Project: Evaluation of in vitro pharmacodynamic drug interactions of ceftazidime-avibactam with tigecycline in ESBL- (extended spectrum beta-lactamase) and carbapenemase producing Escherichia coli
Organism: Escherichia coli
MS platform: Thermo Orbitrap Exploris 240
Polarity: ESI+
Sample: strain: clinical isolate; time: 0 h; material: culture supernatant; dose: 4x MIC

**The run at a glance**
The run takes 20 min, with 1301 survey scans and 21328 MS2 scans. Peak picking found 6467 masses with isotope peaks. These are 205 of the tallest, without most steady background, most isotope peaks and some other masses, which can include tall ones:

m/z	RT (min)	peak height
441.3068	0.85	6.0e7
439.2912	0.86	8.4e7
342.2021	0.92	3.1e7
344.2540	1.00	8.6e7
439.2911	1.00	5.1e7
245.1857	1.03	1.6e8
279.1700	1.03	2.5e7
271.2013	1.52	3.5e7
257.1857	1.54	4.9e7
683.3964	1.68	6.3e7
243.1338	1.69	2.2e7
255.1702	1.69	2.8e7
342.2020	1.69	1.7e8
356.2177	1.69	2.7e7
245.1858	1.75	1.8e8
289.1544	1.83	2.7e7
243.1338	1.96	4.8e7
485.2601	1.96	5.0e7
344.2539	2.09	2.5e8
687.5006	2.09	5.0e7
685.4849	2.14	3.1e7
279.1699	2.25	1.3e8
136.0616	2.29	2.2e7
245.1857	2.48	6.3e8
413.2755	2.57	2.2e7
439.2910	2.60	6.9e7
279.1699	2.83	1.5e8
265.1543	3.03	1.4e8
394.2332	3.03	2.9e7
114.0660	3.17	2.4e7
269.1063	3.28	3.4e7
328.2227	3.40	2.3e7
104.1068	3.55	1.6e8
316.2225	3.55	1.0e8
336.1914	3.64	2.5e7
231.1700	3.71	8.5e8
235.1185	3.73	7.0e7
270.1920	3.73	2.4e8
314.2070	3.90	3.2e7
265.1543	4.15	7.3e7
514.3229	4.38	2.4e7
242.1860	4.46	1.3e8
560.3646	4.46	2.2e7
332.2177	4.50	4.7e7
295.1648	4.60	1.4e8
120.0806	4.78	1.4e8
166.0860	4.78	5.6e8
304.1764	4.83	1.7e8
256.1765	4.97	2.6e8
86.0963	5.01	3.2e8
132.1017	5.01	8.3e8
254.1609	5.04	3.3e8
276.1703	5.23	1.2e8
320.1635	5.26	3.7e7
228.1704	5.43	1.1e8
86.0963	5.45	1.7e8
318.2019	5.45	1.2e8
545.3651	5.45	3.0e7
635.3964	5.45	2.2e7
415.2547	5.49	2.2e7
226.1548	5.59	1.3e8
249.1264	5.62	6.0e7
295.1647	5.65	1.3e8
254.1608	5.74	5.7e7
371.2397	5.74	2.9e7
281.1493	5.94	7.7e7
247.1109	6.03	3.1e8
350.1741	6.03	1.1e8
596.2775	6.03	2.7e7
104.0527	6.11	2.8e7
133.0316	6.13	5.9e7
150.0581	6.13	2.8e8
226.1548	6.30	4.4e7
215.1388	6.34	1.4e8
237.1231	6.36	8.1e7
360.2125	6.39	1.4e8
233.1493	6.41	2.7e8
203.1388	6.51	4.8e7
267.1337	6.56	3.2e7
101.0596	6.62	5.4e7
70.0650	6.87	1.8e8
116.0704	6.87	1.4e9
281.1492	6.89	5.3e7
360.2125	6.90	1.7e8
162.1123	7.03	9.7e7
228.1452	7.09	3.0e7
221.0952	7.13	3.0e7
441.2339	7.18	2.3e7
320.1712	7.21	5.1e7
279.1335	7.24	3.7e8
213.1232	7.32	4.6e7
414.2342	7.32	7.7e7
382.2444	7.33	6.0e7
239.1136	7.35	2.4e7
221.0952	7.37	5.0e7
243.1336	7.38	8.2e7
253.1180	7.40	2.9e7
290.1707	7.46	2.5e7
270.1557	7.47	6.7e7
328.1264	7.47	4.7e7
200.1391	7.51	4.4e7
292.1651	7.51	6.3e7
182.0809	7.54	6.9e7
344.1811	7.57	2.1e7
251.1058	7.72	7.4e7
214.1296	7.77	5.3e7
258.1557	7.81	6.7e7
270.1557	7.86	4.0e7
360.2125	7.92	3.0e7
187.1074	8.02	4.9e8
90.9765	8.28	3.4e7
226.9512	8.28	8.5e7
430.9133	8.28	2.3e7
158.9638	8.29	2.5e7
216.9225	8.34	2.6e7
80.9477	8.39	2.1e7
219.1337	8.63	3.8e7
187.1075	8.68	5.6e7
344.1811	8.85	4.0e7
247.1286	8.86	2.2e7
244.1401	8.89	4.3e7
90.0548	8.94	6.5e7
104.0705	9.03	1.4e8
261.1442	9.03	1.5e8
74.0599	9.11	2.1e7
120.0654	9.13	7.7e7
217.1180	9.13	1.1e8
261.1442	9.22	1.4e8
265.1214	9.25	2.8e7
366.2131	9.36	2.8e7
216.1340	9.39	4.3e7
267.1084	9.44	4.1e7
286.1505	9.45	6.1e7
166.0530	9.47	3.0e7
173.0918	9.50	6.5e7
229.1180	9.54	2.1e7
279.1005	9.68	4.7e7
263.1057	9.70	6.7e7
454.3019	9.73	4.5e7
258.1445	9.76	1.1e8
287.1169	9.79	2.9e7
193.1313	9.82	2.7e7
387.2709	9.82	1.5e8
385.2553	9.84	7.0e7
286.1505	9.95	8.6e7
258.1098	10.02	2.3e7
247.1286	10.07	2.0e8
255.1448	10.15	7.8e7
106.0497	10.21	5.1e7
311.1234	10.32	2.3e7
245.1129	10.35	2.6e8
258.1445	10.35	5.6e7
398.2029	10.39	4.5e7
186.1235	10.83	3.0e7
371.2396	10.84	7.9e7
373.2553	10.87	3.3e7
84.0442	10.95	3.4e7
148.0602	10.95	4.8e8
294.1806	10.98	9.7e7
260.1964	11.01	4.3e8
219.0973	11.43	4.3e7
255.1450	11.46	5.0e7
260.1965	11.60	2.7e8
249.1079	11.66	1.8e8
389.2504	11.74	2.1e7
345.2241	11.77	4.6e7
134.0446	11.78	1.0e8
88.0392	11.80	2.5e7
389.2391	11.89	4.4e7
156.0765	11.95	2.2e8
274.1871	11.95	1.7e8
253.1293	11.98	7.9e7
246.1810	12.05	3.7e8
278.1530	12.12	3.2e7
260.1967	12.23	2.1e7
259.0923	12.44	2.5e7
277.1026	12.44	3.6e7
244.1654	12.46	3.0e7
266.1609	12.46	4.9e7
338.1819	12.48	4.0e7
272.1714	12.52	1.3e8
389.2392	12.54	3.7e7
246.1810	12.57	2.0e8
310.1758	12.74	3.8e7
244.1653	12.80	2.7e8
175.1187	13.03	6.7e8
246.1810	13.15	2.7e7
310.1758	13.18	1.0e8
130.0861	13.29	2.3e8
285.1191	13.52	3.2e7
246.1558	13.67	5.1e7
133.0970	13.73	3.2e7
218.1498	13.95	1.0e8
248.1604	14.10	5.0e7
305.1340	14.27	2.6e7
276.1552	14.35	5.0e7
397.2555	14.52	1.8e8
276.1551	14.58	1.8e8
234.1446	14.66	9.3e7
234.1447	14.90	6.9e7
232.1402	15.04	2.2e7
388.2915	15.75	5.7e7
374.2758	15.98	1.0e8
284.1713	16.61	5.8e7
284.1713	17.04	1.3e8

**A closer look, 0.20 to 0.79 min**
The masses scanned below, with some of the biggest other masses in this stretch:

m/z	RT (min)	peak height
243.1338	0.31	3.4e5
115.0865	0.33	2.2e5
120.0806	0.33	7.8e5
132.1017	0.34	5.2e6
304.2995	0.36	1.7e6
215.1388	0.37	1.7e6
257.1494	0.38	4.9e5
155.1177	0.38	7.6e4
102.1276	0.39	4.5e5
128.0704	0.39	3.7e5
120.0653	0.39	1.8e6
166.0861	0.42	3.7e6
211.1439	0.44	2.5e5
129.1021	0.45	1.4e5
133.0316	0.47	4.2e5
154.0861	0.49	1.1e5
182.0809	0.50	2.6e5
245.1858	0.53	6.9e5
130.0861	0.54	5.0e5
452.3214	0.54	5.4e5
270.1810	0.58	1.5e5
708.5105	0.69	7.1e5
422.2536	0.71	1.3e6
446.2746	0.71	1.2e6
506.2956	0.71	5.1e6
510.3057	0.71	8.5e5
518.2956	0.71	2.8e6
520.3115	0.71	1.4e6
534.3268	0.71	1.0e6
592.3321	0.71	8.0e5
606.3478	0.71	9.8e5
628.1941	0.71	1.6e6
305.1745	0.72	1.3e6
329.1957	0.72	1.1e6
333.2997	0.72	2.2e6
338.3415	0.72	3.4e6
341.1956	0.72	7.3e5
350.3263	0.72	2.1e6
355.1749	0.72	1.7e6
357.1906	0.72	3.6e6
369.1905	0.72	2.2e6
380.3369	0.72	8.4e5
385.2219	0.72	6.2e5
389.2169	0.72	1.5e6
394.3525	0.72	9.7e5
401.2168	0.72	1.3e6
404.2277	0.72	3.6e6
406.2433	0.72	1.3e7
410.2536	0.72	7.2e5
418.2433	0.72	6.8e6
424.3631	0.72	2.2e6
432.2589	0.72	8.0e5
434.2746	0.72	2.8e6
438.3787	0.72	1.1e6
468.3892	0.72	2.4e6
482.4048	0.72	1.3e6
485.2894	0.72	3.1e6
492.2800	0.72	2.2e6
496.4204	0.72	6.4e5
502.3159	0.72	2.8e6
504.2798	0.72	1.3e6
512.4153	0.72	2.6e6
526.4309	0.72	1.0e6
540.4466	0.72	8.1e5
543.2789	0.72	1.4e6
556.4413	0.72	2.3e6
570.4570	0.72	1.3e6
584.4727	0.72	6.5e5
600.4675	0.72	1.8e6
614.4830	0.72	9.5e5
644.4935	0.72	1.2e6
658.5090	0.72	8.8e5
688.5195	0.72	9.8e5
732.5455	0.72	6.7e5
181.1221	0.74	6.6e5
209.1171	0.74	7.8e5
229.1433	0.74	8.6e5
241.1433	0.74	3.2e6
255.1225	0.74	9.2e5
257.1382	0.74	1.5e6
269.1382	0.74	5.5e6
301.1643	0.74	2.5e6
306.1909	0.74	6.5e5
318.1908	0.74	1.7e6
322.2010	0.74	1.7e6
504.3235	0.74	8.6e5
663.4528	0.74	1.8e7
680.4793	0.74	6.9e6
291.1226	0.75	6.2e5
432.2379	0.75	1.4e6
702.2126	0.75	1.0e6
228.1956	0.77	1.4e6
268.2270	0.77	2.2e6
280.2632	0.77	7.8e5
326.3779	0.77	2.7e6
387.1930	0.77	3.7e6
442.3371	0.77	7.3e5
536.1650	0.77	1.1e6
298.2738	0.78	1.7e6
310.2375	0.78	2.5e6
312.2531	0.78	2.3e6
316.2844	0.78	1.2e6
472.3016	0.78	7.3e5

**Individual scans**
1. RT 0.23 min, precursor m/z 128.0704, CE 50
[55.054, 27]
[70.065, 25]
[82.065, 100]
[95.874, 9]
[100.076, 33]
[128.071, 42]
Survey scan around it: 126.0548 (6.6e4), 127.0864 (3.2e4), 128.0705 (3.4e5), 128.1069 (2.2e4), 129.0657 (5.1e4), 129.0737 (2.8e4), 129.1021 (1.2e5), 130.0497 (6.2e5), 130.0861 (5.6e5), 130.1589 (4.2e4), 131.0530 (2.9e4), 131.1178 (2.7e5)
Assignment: C6H10NO2+; most likely C6H9NO2 as [M+H]+. No structure assigned.
Peaks:
128.071: precursor
100.076: C5H10NO+
82.065: C5H8N+
70.065: C4H8N+
55.054: C4H7+

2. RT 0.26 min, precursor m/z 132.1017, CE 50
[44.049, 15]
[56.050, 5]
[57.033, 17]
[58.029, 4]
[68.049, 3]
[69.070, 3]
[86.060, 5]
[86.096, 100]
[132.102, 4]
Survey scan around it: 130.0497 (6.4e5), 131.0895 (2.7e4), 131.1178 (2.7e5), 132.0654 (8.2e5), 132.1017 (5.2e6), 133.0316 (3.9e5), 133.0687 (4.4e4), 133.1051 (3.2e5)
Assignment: Tentative: Leucine (C6H13NO2, [M+H]+), C(C(C)C)C(N)C(=O)O, or a close isomer. Could also be Norleucine (CCCCC(N)C(=O)O).
Peaks:
132.102: precursor
86.096: C5H12N+
69.070: C5H9+
44.049: C2H6N+

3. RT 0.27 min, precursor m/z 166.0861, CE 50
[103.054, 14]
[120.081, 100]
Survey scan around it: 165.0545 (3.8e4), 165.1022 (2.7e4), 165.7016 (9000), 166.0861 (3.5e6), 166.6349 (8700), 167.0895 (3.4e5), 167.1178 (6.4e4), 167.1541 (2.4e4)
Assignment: Neutral formula C9H11NO2 ([M+H]+); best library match Phenylalanine, SMILES NC(Cc1ccccc1)C(=O)O.
Peaks:
120.081: C8H10N+
103.054: C8H7+

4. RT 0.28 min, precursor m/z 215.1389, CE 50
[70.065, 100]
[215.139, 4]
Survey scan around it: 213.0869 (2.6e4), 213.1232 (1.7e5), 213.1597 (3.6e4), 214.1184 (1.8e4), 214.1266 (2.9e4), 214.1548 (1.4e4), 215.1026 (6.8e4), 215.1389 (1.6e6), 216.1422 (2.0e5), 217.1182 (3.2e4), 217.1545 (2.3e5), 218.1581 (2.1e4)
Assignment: C10H19N2O3+; most likely C10H18N2O3 as [M+H]+. No structure assigned.
Peaks:
215.139: precursor
70.065: C4H8N+
Possible structures for C10H18N2O3 [M+H]+ (probability):
H-Pro-Val-OH, CC(C)C(NC(=O)C1CCCN1)C(=O)O, p=0.27
not listed, p=0.73

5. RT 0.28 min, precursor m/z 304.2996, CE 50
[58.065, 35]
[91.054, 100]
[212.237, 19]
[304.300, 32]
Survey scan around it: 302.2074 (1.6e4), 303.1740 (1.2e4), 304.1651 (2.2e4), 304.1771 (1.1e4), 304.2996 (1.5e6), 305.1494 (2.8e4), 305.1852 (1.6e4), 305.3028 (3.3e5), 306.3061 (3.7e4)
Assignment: Ion formula C21H38N+; adduct and structure open. Class: Benzene and substituted derivatives.
Peaks:
304.300: precursor
212.237: C14H30N+
91.054: C7H7+
58.065: C3H8N+

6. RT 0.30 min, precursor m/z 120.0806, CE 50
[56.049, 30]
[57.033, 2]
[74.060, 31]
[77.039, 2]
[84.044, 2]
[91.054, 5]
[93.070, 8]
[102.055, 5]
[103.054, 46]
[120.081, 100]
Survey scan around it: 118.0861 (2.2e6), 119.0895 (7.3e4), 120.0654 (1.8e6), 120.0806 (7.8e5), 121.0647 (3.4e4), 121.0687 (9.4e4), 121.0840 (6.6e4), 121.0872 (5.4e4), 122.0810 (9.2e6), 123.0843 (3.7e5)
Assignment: Ion formula C8H10N+; adduct and structure open. Possibly formed in the source.
Peaks:
120.081: precursor
103.054: C8H7+
93.070: C7H9+
91.054: C7H7+
77.039: C6H5+
56.049: C3H6N+

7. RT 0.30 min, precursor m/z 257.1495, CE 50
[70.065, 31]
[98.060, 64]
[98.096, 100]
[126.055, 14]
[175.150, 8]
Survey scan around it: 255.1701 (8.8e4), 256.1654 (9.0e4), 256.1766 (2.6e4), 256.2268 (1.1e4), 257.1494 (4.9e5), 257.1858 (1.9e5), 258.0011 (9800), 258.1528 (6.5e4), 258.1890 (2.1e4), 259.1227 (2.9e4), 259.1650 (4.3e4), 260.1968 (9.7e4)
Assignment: C12H21N2O4+; most likely C12H20N2O4 as [M+H]+. No structure assigned.
Peaks:
126.055: C6H8NO2+
98.096: C6H12N+
98.060: C5H8NO+
70.065: C4H8N+
Possible structures for C12H20N2O4 [M+H]+ (probability):
CCC(C)C(NC(=O)CN1CCCC1=O)C(=O)O, p=0.10
CC(C)CC(NC(=O)C1CCCN1C=O)C(=O)O (in silico), p=0.06
CCC(C)C(NC(=O)C1CCCN1C=O)C(=O)O (in silico), p=0.05
CC(C)CC(NC(=O)CN1CCCC1=O)C(=O)O, p=0.03
not listed, p=0.76

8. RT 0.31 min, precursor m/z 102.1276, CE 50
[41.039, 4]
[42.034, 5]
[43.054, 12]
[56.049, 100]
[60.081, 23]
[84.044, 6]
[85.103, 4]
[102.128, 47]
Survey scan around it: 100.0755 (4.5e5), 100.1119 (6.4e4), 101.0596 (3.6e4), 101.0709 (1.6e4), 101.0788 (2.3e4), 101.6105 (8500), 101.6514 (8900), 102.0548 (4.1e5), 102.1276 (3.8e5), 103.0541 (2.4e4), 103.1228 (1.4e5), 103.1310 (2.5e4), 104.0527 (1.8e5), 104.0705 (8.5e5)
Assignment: C6H16N+; most likely C6H15N as [M+H]+. No structure assigned. The spectrum may be mixed.

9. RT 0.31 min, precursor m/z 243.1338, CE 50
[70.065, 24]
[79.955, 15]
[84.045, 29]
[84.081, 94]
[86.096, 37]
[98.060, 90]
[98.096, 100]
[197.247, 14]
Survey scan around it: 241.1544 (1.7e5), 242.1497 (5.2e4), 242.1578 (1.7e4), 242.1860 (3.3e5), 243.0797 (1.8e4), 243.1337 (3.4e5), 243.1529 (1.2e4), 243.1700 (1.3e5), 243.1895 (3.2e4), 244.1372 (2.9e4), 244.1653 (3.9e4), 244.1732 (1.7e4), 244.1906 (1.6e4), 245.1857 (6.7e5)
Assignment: Ion formula C11H19N2O4+; adduct and structure open.
Peaks:
98.096: C6H12N+
98.060: C5H8NO+
86.096: C5H12N+
84.081: C5H10N+
84.045: C4H6NO+
70.065: C4H8N+

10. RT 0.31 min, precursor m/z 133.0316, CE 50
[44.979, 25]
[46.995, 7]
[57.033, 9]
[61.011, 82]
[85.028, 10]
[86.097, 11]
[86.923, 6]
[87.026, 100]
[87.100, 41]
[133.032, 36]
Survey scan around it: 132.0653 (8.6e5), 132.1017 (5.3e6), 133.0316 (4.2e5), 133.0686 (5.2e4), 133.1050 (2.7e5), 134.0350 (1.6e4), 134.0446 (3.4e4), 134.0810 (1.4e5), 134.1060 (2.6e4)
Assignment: Precursor loses CH2O2 to 87.026, CH4S to 85.028. By mass alone: 85.028 C4H5O2+, 57.033 C3H5O+. No confident formula. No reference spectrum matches.

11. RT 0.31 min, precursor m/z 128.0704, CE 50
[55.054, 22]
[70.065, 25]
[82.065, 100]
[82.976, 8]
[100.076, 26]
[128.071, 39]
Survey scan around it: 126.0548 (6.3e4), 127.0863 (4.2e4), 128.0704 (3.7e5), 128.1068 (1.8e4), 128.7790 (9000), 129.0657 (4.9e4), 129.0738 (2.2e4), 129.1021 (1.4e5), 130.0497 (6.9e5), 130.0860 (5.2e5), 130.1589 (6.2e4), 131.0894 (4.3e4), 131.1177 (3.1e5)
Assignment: C6H10NO2+; most likely C6H9NO2 as [M+H]+. No structure assigned.
Peaks:
128.071: precursor
100.076: C5H10NO+
82.065: C5H8N+
70.065: C4H8N+
55.054: C4H7+

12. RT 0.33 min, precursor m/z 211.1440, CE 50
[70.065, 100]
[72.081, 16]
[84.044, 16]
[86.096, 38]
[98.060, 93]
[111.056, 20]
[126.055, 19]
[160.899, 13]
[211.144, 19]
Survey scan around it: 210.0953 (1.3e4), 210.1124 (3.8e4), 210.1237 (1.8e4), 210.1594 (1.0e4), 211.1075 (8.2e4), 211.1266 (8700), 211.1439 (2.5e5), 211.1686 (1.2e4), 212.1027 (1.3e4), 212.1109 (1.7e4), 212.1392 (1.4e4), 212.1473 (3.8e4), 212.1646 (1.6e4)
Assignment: Ion formula C11H19N2O2+; adduct and structure open.
Peaks:
211.144: precursor
126.055: C6H8NO2+
111.056: C5H7N2O+
98.060: C5H8NO+
86.096: C5H12N+
84.044: C4H6NO+
72.081: C4H10N+
70.065: C4H8N+

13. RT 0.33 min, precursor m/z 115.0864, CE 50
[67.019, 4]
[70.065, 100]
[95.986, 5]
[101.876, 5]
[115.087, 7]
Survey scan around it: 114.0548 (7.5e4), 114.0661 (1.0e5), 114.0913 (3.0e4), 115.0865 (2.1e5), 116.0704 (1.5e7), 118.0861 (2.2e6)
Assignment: C5H11N2O+; most likely C5H10N2O as [M+H]+. No structure assigned.
Peaks:
115.087: precursor
70.065: C4H8N+

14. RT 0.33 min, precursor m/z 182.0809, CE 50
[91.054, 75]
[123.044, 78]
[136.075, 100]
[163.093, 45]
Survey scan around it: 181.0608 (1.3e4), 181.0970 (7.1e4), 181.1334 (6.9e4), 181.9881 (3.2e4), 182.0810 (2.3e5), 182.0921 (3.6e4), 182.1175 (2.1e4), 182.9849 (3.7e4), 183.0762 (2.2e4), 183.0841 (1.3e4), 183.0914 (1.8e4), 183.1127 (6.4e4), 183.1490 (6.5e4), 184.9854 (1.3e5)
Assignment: [M+H]+ of C9H11NO3; a weak lead is Tyrosine, NC(Cc1ccc(O)cc1)C(=O)O or something close to it.
Peaks:
136.075: C8H10NO+
123.044: C7H7O2+
91.054: C7H7+
Possible structures for C9H11NO3 [M+H]+ (probability):
Tyrosine, NC(Cc1ccc(O)cc1)C(=O)O, p=0.40
3-Hydroxyphenylalanine, NC(Cc1cccc(O)c1)C(=O)O, p=0.16
not listed, p=0.44

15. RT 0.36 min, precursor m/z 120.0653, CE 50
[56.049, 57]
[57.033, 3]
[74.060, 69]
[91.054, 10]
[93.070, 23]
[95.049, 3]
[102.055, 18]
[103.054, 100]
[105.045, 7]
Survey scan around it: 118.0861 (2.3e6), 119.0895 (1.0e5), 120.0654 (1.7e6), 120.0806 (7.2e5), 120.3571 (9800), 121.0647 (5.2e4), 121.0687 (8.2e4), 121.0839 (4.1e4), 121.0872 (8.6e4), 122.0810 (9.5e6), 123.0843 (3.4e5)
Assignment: Ion formula C4H10NO3+; adduct and structure open.
Peaks:
102.055: C4H8NO2+
74.060: C3H8NO+
56.049: C3H6N+

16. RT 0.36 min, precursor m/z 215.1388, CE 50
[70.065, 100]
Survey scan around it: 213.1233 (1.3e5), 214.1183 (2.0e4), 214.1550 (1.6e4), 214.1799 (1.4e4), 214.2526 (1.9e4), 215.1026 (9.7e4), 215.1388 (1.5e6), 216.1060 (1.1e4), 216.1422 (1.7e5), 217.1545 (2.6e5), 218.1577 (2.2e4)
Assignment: [M+H]+ of C10H18N2O3; probably H-Pro-Val-OH, CC(C)C(NC(=O)C1CCCN1)C(=O)O or a near isomer.
Peaks:
70.065: C4H8N+

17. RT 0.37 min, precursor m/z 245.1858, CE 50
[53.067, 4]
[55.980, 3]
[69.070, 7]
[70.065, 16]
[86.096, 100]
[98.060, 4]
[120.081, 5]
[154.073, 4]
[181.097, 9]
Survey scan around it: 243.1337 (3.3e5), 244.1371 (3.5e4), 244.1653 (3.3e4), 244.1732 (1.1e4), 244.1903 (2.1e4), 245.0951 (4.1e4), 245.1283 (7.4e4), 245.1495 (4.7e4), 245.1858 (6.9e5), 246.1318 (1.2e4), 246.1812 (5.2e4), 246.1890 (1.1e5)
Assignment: [M+H]+ of C12H24N2O3; a weak lead is H-Leu-Ile-OH, CCC(C)C(NC(=O)C(N)CC(C)C)C(=O)O or something close to it.
Peaks:
120.081: C8H10N+
98.060: C5H8NO+
86.096: C5H12N+
70.065: C4H8N+
69.070: C5H9+

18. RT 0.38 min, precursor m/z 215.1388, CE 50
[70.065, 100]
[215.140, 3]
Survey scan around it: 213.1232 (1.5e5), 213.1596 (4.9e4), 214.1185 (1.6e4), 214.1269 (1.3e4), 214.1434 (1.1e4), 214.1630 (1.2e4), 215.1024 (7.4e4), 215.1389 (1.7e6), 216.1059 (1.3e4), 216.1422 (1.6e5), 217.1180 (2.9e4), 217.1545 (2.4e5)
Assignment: [M+H]+ of C10H18N2O3; probably H-Pro-Val-OH, CC(C)C(NC(=O)C1CCCN1)C(=O)O or a near isomer. Class: Carboxylic acids and derivatives.
Peaks:
215.140: precursor
70.065: C4H8N+

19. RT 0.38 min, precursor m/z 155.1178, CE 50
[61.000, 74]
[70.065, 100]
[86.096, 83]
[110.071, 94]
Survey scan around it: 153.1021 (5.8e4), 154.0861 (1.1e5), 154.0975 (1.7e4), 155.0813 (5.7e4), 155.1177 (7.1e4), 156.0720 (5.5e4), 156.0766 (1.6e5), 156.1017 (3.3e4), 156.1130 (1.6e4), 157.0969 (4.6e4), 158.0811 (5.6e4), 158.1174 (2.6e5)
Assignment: C8H15N2O+; most likely C8H14N2O as [M+H]+. No structure assigned.
Peaks:
86.096: C5H12N+
70.065: C4H8N+
Possible structures for C8H14N2O [M+H]+ (probability):
N-cyclopropylpyrrolidine-2-carboxamide, O=C(NC1CC1)C1CCCN1, p=0.13
not listed, p=0.87

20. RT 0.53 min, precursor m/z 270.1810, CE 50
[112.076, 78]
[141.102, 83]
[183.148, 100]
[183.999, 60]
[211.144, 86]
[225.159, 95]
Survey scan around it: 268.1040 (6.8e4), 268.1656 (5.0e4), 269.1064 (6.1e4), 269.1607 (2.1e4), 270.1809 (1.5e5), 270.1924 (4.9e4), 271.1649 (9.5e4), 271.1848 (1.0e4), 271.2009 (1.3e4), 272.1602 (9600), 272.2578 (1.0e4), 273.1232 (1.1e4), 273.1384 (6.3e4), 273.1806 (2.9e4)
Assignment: Ion formula probably C13H24N3O3+.
Peaks:
225.159: C12H21N2O2+
211.144: C11H19N2O2+
183.148: C10H19N2O+
141.102: C7H13N2O+
112.076: C6H10NO+

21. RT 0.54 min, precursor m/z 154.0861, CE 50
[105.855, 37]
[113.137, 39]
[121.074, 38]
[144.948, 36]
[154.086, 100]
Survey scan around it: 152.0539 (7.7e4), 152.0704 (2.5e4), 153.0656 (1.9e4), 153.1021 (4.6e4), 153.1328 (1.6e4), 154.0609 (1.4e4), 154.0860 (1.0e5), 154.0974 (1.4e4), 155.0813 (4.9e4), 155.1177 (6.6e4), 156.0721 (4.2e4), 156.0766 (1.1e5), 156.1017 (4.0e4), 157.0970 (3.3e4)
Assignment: Ion formula C8H12NO2+; adduct and structure open. Much of the strong signal is not assigned to this ion.

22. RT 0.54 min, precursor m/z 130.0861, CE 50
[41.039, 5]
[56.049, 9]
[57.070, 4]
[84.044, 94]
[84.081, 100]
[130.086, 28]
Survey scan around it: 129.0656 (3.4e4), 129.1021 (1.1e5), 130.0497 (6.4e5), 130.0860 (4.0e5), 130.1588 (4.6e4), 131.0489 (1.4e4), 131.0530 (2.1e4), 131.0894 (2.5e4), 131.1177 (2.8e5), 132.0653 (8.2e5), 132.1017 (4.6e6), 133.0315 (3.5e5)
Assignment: [M+H]+ of C6H11NO2; best candidate, uncertain: Pipecolic acid, O=C(O)C1CCCCN1. Class: Carboxylic acids and derivatives. The spectrum may be mixed.
Peaks:
130.086: precursor
84.081: C5H10N+
84.044: C4H6NO+
56.049: C3H6N+
41.039: C3H5+
Possible structures for C6H11NO2 [M+H]+ (probability):
Pipecolic acid, O=C(O)C1CCCCN1, p=0.70
not listed, p=0.30

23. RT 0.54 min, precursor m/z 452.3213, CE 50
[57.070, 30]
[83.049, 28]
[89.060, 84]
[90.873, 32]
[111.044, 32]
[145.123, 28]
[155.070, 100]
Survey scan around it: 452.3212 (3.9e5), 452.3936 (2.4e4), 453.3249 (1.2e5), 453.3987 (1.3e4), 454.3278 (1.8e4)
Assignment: [M+NH4]+ of C22H42O8; probably Bis[2-(2-butoxyethoxy)ethyl] hexandioate, CCCCOCCOCCOC(=O)CCCCC(=O)OCCOCCOCCCC or a near isomer.
Peaks:
155.070: C8H11O3+
111.044: C6H7O2+
89.060: C4H9O2+
83.049: C5H7O+
57.070: C4H9+
Possible structures for C22H42O8 [M+NH4]+ (probability):
Bis[2-(2-butoxyethoxy)ethyl] hexandioate, CCCCOCCOCCOC(=O)CCCCC(=O)OCCOCCOCCCC, p=0.38
not listed, p=0.62

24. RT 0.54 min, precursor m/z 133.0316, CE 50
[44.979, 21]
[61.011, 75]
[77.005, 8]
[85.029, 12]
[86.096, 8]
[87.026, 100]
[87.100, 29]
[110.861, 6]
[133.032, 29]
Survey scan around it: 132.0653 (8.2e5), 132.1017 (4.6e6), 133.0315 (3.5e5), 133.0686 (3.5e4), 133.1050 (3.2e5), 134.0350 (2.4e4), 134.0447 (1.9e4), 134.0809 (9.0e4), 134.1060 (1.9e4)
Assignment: C5H9O2S+; most likely C5H8O2S as [M+H]+. No structure assigned. The spectrum may be mixed.
Peaks:
133.032: precursor
87.026: C4H7S+
85.029: C4H5O2+
77.005: C2H5OS+
61.011: C2H5S+
44.979: CHS+
Possible structures for C5H8O2S [M+H]+ (probability):
3-methylsulfanyloxolan-2-one, CSC1CCOC1=O, p=0.19
not listed, p=0.81

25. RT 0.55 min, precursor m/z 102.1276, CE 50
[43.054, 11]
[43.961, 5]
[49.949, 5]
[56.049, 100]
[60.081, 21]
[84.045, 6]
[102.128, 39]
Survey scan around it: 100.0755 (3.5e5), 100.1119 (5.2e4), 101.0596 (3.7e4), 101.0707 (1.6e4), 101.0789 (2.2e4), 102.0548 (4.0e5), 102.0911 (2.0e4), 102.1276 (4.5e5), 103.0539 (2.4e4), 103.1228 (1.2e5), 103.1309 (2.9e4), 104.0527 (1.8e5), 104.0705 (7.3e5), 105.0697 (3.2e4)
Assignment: Ion formula C6H16N+; adduct and structure open.

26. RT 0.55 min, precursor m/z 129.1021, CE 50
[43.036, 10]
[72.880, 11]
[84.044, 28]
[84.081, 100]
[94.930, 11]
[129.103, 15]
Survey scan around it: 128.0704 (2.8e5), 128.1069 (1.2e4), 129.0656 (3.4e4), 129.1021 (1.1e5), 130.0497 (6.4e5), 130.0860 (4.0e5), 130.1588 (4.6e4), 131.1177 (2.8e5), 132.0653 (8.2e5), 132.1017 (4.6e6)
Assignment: C6H13N2O+; most likely C6H12N2O as [M+H]+. No structure assigned.
Peaks:
129.103: precursor
84.081: C5H10N+
84.044: C4H6NO+
Possible structures for C6H12N2O [M+H]+ (probability):
NC1CCCCNC1=O, p=0.18
not listed, p=0.82

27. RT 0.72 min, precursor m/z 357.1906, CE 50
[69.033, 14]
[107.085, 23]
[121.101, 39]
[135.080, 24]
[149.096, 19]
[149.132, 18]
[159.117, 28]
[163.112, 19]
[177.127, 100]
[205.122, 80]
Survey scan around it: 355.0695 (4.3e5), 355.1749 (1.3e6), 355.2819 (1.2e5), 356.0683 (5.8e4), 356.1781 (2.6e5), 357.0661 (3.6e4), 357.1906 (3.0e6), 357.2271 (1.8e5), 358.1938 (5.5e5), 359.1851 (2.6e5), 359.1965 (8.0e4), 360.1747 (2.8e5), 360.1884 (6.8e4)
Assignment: C18H29O7+; most likely C18H28O7 as [M+H]+. No structure assigned.
Peaks:
205.122: C13H17O2+
177.127: C12H17O+
163.112: C11H15O+
159.117: C12H15+
149.132: C11H17+
149.096: C10H13O+
135.080: C9H11O+
121.101: C9H13+
107.085: C8H11+
69.033: C4H5O+

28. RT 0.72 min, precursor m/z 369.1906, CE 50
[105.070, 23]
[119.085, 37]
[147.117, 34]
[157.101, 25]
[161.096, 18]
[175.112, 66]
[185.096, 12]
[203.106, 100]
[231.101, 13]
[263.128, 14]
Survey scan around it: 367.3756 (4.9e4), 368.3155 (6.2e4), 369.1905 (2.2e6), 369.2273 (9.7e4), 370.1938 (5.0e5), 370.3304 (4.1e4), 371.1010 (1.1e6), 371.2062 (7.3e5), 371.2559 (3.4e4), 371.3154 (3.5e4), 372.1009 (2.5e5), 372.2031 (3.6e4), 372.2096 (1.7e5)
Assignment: C19H29O7+; most likely C19H28O7 as [M+H]+. No structure assigned.
Peaks:
263.128: C15H19O4+
203.106: C13H15O2+
185.096: C13H13O+
175.112: C12H15O+
161.096: C11H13O+
157.101: C12H13+
147.117: C11H15+
119.085: C9H11+
105.070: C8H9+

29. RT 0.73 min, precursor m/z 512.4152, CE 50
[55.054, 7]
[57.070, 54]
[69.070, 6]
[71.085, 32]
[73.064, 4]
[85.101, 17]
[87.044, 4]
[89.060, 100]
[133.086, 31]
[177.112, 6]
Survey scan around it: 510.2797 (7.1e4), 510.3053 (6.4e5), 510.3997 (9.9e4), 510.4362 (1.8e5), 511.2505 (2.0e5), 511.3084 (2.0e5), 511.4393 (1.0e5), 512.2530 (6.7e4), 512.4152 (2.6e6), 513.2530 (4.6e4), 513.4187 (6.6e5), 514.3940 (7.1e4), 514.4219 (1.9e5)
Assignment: [M+NH4]+ of C26H54O8; a weak lead is Dodecylheptaglycol, CCCCCCCCCCCCOCCOCCOCCOCCOCCOCCOCCO or something close to it. Class: Organooxygen compounds.
Peaks:
177.112: C8H17O4+
133.086: C6H13O3+
89.060: C4H9O2+
87.044: C4H7O2+
85.101: C6H13+
73.064: C4H9O+
71.085: C5H11+
69.070: C5H9+
57.070: C4H9+
55.054: C4H7+

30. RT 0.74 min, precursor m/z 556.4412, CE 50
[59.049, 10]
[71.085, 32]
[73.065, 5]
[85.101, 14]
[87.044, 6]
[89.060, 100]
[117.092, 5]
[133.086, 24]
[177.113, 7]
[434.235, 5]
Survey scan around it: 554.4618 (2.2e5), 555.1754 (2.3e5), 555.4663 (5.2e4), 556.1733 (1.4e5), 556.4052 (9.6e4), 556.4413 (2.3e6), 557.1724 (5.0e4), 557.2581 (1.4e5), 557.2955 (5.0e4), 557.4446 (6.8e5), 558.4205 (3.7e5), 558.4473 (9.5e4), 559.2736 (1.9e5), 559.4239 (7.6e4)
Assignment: [M+NH4]+ of C28H58O9; probably Octaethylene glycol monododecyl ether, CCCCCCCCCCCCOCCOCCOCCOCCOCCOCCOCCOCCO or a near isomer. Class: Organooxygen compounds.
Peaks:
177.113: C8H17O4+
133.086: C6H13O3+
117.092: C6H13O2+
89.060: C4H9O2+
87.044: C4H7O2+
85.101: C6H13+
73.065: C4H9O+
71.085: C5H11+
59.049: C3H7O+

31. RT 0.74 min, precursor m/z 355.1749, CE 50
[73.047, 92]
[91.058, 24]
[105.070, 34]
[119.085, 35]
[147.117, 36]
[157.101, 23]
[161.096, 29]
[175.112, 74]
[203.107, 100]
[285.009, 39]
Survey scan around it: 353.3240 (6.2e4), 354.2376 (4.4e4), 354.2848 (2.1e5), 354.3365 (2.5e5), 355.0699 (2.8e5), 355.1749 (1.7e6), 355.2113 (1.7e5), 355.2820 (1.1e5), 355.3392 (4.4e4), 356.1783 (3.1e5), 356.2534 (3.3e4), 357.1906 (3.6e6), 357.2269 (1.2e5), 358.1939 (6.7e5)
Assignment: C18H27O7+; most likely C18H26O7 as [M+H]+. No structure assigned.
Peaks:
203.107: C13H15O2+
175.112: C12H15O+
161.096: C11H13O+
157.101: C12H13+
147.117: C11H15+
119.085: C9H11+
105.070: C8H9+

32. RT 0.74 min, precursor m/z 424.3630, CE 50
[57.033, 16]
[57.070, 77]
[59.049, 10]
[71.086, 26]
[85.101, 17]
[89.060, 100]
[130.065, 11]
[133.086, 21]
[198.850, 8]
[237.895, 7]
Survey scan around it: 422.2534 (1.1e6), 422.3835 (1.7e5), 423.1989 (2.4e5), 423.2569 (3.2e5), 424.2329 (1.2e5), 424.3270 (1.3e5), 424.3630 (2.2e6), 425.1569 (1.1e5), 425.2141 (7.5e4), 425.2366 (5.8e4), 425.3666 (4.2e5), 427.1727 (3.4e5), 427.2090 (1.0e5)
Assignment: [M+NH4]+ of C22H46O6; a weak lead is Laureth-5, CCCCCCCCCCCCOCCOCCOCCOCCOCCO or something close to it. Class: Organooxygen compounds.
Peaks:
85.101: C6H13+
71.086: C5H11+
59.049: C3H7O+
57.070: C4H9+
57.033: C3H5O+

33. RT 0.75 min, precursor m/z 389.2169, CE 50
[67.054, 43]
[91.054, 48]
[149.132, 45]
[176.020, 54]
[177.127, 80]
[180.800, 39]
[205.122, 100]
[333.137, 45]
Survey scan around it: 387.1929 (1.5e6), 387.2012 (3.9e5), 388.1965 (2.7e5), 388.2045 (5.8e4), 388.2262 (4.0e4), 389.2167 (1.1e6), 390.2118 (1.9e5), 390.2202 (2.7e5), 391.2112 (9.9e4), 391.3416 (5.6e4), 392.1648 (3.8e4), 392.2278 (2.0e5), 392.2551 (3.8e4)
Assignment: C19H33O8+; most likely C19H32O8 as [M+H]+. No structure assigned. A better scan would help confirm this.
Peaks:
205.122: C13H17O2+
177.127: C12H17O+
149.132: C11H17+
91.054: C7H7+
67.054: C5H7+

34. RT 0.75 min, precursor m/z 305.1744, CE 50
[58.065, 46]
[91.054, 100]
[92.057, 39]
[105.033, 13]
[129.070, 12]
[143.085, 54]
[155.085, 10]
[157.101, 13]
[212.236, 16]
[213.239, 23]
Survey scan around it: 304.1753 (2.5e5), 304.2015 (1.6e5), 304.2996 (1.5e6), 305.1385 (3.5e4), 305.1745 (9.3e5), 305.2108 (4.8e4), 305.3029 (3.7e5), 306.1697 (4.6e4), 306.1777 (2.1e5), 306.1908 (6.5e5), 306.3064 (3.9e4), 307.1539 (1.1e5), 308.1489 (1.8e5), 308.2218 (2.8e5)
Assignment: C18H25O4+; most likely C18H24O4 as [M+H]+. No structure assigned.
Peaks:
157.101: C12H13+
155.085: C12H11+
143.085: C11H11+
129.070: C10H9+
105.033: C7H5O+
91.054: C7H7+

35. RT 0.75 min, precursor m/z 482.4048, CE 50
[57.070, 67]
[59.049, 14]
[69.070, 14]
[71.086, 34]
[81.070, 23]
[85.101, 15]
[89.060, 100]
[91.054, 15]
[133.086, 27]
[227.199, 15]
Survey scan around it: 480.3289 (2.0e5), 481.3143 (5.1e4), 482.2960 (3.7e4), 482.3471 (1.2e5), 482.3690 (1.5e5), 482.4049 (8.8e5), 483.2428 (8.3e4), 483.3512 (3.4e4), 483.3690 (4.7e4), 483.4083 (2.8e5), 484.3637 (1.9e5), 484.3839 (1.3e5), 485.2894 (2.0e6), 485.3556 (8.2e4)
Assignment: C25H56NO7+; most likely C25H52O7 as [M+NH4]+. No structure assigned. Class: Organooxygen compounds. A better scan would help confirm this.
Peaks:
91.054: C7H7+
85.101: C6H13+
81.070: C6H9+
71.086: C5H11+
69.070: C5H9+
59.049: C3H7O+
57.070: C4H9+
Possible structures for C25H52O7 [M+NH4]+ (probability):
CCCCCCCCCCCCCOCCOCCOCCOCCOCCOCCO, p=0.39
CC(C)CCCCCCCCCCOCCOCCOCCOCCOCCOCCO, p=0.06
not listed, p=0.55

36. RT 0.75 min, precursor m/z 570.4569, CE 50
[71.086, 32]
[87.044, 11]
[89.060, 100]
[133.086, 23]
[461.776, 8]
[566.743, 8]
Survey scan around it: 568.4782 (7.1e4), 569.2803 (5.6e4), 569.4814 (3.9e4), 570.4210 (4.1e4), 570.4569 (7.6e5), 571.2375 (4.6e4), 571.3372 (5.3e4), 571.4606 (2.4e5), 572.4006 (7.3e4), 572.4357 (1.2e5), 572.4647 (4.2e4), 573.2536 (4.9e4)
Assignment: [M+NH4]+ of C29H60O9; a weak lead is CCCCCCCCCCCCCOCCOCCOCCOCCOCCOCCOCCOCCO or something close to it.
Peaks:
133.086: C6H13O3+
89.060: C4H9O2+
87.044: C4H7O2+
71.086: C5H11+

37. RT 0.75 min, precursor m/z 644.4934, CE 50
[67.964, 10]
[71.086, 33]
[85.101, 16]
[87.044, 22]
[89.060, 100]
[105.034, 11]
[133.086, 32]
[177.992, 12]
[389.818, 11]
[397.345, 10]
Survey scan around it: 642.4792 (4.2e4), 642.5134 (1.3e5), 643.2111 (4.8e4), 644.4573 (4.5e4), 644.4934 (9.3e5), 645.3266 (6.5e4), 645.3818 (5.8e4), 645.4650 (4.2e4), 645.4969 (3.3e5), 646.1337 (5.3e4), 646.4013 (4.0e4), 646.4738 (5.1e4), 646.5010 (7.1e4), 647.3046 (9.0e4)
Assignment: [M+NH4]+ of C32H66O11; a weak lead is CCCCCCCCCCCCOCCOCCOCCOCCOCCOCCOCCOCCOCCOCCO or something close to it.
Peaks:
133.086: C6H13O3+
105.034: C7H5O+
89.060: C4H9O2+
87.044: C4H7O2+
85.101: C6H13+
71.086: C5H11+

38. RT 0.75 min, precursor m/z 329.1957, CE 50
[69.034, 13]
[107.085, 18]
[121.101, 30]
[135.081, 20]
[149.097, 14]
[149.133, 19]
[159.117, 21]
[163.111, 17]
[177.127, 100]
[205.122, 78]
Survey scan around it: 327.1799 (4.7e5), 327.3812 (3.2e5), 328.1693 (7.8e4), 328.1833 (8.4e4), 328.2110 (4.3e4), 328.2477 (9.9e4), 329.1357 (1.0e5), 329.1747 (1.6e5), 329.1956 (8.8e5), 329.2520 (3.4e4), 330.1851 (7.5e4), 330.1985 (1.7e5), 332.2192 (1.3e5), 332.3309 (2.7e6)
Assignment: C17H29O6+; most likely C17H28O6 as [M+H]+. No structure assigned.
Peaks:
177.127: C12H17O+
163.111: C11H15O+
159.117: C12H15+
149.133: C11H17+
149.097: C10H13O+
135.081: C9H11O+
121.101: C9H13+
107.085: C8H11+
69.034: C4H5O+

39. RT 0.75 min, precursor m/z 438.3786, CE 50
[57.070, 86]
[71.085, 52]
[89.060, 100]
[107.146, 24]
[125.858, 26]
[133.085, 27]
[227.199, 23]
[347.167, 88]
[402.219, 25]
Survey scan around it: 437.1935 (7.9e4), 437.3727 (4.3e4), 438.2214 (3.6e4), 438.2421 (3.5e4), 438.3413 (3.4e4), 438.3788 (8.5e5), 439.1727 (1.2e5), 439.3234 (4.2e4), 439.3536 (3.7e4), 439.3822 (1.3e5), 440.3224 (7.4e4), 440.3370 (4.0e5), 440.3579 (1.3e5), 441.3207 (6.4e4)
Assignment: C23H52NO6+; most likely C23H48O6 as [M+NH4]+. No structure assigned. Class: Organooxygen compounds.
Peaks:
71.085: C5H11+
57.070: C4H9+
Possible structures for C23H48O6 [M+NH4]+ (probability):
2-[2-[2-[2-(2-tridecoxyethoxy)ethoxy]ethoxy]ethoxy]ethanol, CCCCCCCCCCCCCOCCOCCOCCOCCOCCO, p=0.10
not listed, p=0.90

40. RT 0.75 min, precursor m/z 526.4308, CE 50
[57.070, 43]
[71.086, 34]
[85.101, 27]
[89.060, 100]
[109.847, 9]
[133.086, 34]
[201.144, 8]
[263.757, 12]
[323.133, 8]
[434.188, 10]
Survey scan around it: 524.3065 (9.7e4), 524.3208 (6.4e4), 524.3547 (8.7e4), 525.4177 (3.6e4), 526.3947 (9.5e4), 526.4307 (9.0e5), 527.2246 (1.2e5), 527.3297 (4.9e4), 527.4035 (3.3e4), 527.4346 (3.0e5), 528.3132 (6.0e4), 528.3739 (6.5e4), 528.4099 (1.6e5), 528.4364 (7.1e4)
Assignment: [M+NH4]+ of C27H56O8; a weak lead is CCCCCCCCCCCCCOCCOCCOCCOCCOCCOCCOCCO or something close to it. Class: Organooxygen compounds.
Peaks:
85.101: C6H13+
71.086: C5H11+
57.070: C4H9+

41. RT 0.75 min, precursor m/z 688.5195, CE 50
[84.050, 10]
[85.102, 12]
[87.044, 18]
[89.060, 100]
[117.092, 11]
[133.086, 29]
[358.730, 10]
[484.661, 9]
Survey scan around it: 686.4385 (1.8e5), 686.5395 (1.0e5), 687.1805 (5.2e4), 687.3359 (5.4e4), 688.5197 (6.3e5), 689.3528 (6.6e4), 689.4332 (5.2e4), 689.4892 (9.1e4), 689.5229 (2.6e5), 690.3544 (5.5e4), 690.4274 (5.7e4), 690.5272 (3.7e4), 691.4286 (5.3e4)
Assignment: [M+NH4]+ of C34H70O12; a weak lead is CCCCCCCCCCCCOCCOCCOCCOCCOCCOCCOCCOCCOCCOCCOCCO or something close to it.
Peaks:
133.086: C6H13O3+
117.092: C6H13O2+
89.060: C4H9O2+
87.044: C4H7O2+
85.102: C6H13+

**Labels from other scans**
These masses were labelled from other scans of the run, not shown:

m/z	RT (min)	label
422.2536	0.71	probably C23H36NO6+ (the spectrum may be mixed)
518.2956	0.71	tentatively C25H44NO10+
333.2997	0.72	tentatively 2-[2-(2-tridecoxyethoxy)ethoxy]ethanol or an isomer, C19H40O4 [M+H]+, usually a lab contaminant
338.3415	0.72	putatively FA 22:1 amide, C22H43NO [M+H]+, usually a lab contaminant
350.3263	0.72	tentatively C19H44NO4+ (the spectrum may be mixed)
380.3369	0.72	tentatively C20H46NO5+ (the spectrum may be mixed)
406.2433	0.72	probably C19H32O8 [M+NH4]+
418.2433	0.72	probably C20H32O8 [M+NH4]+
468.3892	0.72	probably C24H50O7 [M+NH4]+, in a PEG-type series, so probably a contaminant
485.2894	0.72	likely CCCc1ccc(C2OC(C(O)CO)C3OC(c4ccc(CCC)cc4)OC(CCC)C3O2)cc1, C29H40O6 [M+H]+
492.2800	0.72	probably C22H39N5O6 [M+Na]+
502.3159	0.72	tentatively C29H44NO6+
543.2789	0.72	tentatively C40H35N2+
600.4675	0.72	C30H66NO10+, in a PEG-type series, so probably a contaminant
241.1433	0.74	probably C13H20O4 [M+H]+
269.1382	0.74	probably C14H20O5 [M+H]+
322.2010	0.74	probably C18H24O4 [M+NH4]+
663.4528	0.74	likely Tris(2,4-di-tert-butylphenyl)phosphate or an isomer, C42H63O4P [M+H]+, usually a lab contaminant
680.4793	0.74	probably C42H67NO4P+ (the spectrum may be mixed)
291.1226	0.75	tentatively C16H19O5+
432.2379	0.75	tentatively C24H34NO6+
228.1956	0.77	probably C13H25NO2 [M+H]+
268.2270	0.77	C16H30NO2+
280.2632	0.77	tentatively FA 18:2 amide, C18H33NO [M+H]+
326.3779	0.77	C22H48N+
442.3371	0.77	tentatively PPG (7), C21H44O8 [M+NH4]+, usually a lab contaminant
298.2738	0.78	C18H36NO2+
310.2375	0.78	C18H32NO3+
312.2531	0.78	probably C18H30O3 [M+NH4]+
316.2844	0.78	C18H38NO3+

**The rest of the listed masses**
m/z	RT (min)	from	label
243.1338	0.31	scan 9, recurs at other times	C11H19N2O4+ (perhaps background, or a peak's tail)
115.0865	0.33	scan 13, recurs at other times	probably C5H10N2O [M+H]+ (perhaps background, or a peak's tail)
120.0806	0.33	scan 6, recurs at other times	C8H10N+ (perhaps background, or a peak's tail)
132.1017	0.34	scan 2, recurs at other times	tentatively Leucine or an isomer, C6H13NO2 [M+H]+ (perhaps background, or a peak's tail)
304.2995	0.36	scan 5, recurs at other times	C21H38N+ (perhaps background, or a peak's tail)
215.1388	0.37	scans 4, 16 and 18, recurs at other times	likely H-Pro-Val-OH or an isomer, C10H18N2O3 [M+H]+ (perhaps background, or a peak's tail)
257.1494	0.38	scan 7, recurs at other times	probably C12H20N2O4 [M+H]+ (perhaps background, or a peak's tail)
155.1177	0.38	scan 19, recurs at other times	probably C8H14N2O [M+H]+ (perhaps background, or a peak's tail)
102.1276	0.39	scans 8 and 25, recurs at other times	probably C6H15N [M+H]+ (the spectrum may be mixed) (perhaps background, or a peak's tail)
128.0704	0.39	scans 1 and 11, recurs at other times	probably C6H9NO2 [M+H]+ (perhaps background, or a peak's tail)
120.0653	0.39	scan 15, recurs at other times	C4H10NO3+ (perhaps background, or a peak's tail)
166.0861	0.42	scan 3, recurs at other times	putatively Phenylalanine, C9H11NO2 [M+H]+ (perhaps background, or a peak's tail)
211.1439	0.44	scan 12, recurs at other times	C11H19N2O2+ (perhaps background, or a peak's tail)
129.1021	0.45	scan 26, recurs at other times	probably C6H12N2O [M+H]+ (perhaps background, or a peak's tail)
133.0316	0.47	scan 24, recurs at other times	probably C5H8O2S [M+H]+ (the spectrum may be mixed) (perhaps background, or a peak's tail)
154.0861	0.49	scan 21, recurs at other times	probably C8H12NO2+ (the spectrum may be mixed) (perhaps background, or a peak's tail)
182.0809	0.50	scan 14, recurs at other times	tentatively Tyrosine or an isomer, C9H11NO3 [M+H]+ (perhaps background, or a peak's tail)
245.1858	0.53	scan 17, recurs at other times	tentatively H-Leu-Ile-OH or an isomer, C12H24N2O3 [M+H]+ (perhaps background, or a peak's tail)
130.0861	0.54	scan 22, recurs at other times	tentatively Pipecolic acid, C6H11NO2 [M+H]+ (the spectrum may be mixed) (perhaps background, or a peak's tail)
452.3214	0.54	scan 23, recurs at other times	likely Bis[2-(2-butoxyethoxy)ethyl] hexandioate or an isomer, C22H42O8 [M+NH4]+, usually a lab contaminant (perhaps background, or a peak's tail)
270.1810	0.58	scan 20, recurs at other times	tentatively C13H24N3O3+ (perhaps background, or a peak's tail)
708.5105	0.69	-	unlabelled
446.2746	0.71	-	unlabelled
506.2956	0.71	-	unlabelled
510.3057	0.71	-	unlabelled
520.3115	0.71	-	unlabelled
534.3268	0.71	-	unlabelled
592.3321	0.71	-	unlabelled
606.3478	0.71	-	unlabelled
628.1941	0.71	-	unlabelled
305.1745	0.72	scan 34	probably C18H24O4 [M+H]+
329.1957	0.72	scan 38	probably C17H28O6 [M+H]+
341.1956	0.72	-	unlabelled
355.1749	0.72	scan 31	probably C18H26O7 [M+H]+
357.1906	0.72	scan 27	probably C18H28O7 [M+H]+
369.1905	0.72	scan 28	probably C19H28O7 [M+H]+
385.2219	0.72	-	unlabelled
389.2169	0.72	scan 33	probably C19H32O8 [M+H]+
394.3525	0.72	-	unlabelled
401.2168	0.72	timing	probably [M+H]+ of the molecule that gives 418.2433 (C20H32O8)
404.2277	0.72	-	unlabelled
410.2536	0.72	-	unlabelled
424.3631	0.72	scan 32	tentatively Laureth-5 or an isomer, C22H46O6 [M+NH4]+, usually a lab contaminant
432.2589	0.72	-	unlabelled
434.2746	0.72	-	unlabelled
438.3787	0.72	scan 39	probably C23H48O6 [M+NH4]+
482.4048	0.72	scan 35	probably C25H52O7 [M+NH4]+
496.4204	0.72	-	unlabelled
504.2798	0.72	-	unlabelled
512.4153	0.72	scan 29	tentatively Dodecylheptaglycol or an isomer, C26H54O8 [M+NH4]+, usually a lab contaminant
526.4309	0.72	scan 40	tentatively CCCCCCCCCCCCCOCCOCCOCCOCCOCCOCCOCCO or an isomer, C27H56O8 [M+NH4]+, usually a lab contaminant
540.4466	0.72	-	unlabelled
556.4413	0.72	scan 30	likely Octaethylene glycol monododecyl ether or an isomer, C28H58O9 [M+NH4]+, usually a lab contaminant
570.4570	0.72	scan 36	tentatively CCCCCCCCCCCCCOCCOCCOCCOCCOCCOCCOCCOCCO or an isomer, C29H60O9 [M+NH4]+, usually a lab contaminant
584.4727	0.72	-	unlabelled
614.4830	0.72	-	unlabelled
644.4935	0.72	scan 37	tentatively CCCCCCCCCCCCOCCOCCOCCOCCOCCOCCOCCOCCOCCOCCO or an isomer, C32H66O11 [M+NH4]+, usually a lab contaminant
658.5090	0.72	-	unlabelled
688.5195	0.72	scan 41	tentatively CCCCCCCCCCCCOCCOCCOCCOCCOCCOCCOCCOCCOCCOCCOCCO or an isomer, C34H70O12 [M+NH4]+, usually a lab contaminant
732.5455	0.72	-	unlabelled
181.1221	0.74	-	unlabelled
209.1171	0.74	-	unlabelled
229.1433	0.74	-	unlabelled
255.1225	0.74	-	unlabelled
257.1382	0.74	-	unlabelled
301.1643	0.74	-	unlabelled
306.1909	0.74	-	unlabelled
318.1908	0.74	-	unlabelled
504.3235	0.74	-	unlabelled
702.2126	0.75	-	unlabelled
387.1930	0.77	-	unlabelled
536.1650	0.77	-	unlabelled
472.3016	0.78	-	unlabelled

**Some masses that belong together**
- At 0.72 min, 2 masses probably come from one molecule, C20H32O8: 418.2433 [M+NH4]+ and 401.2168 [M+H]+.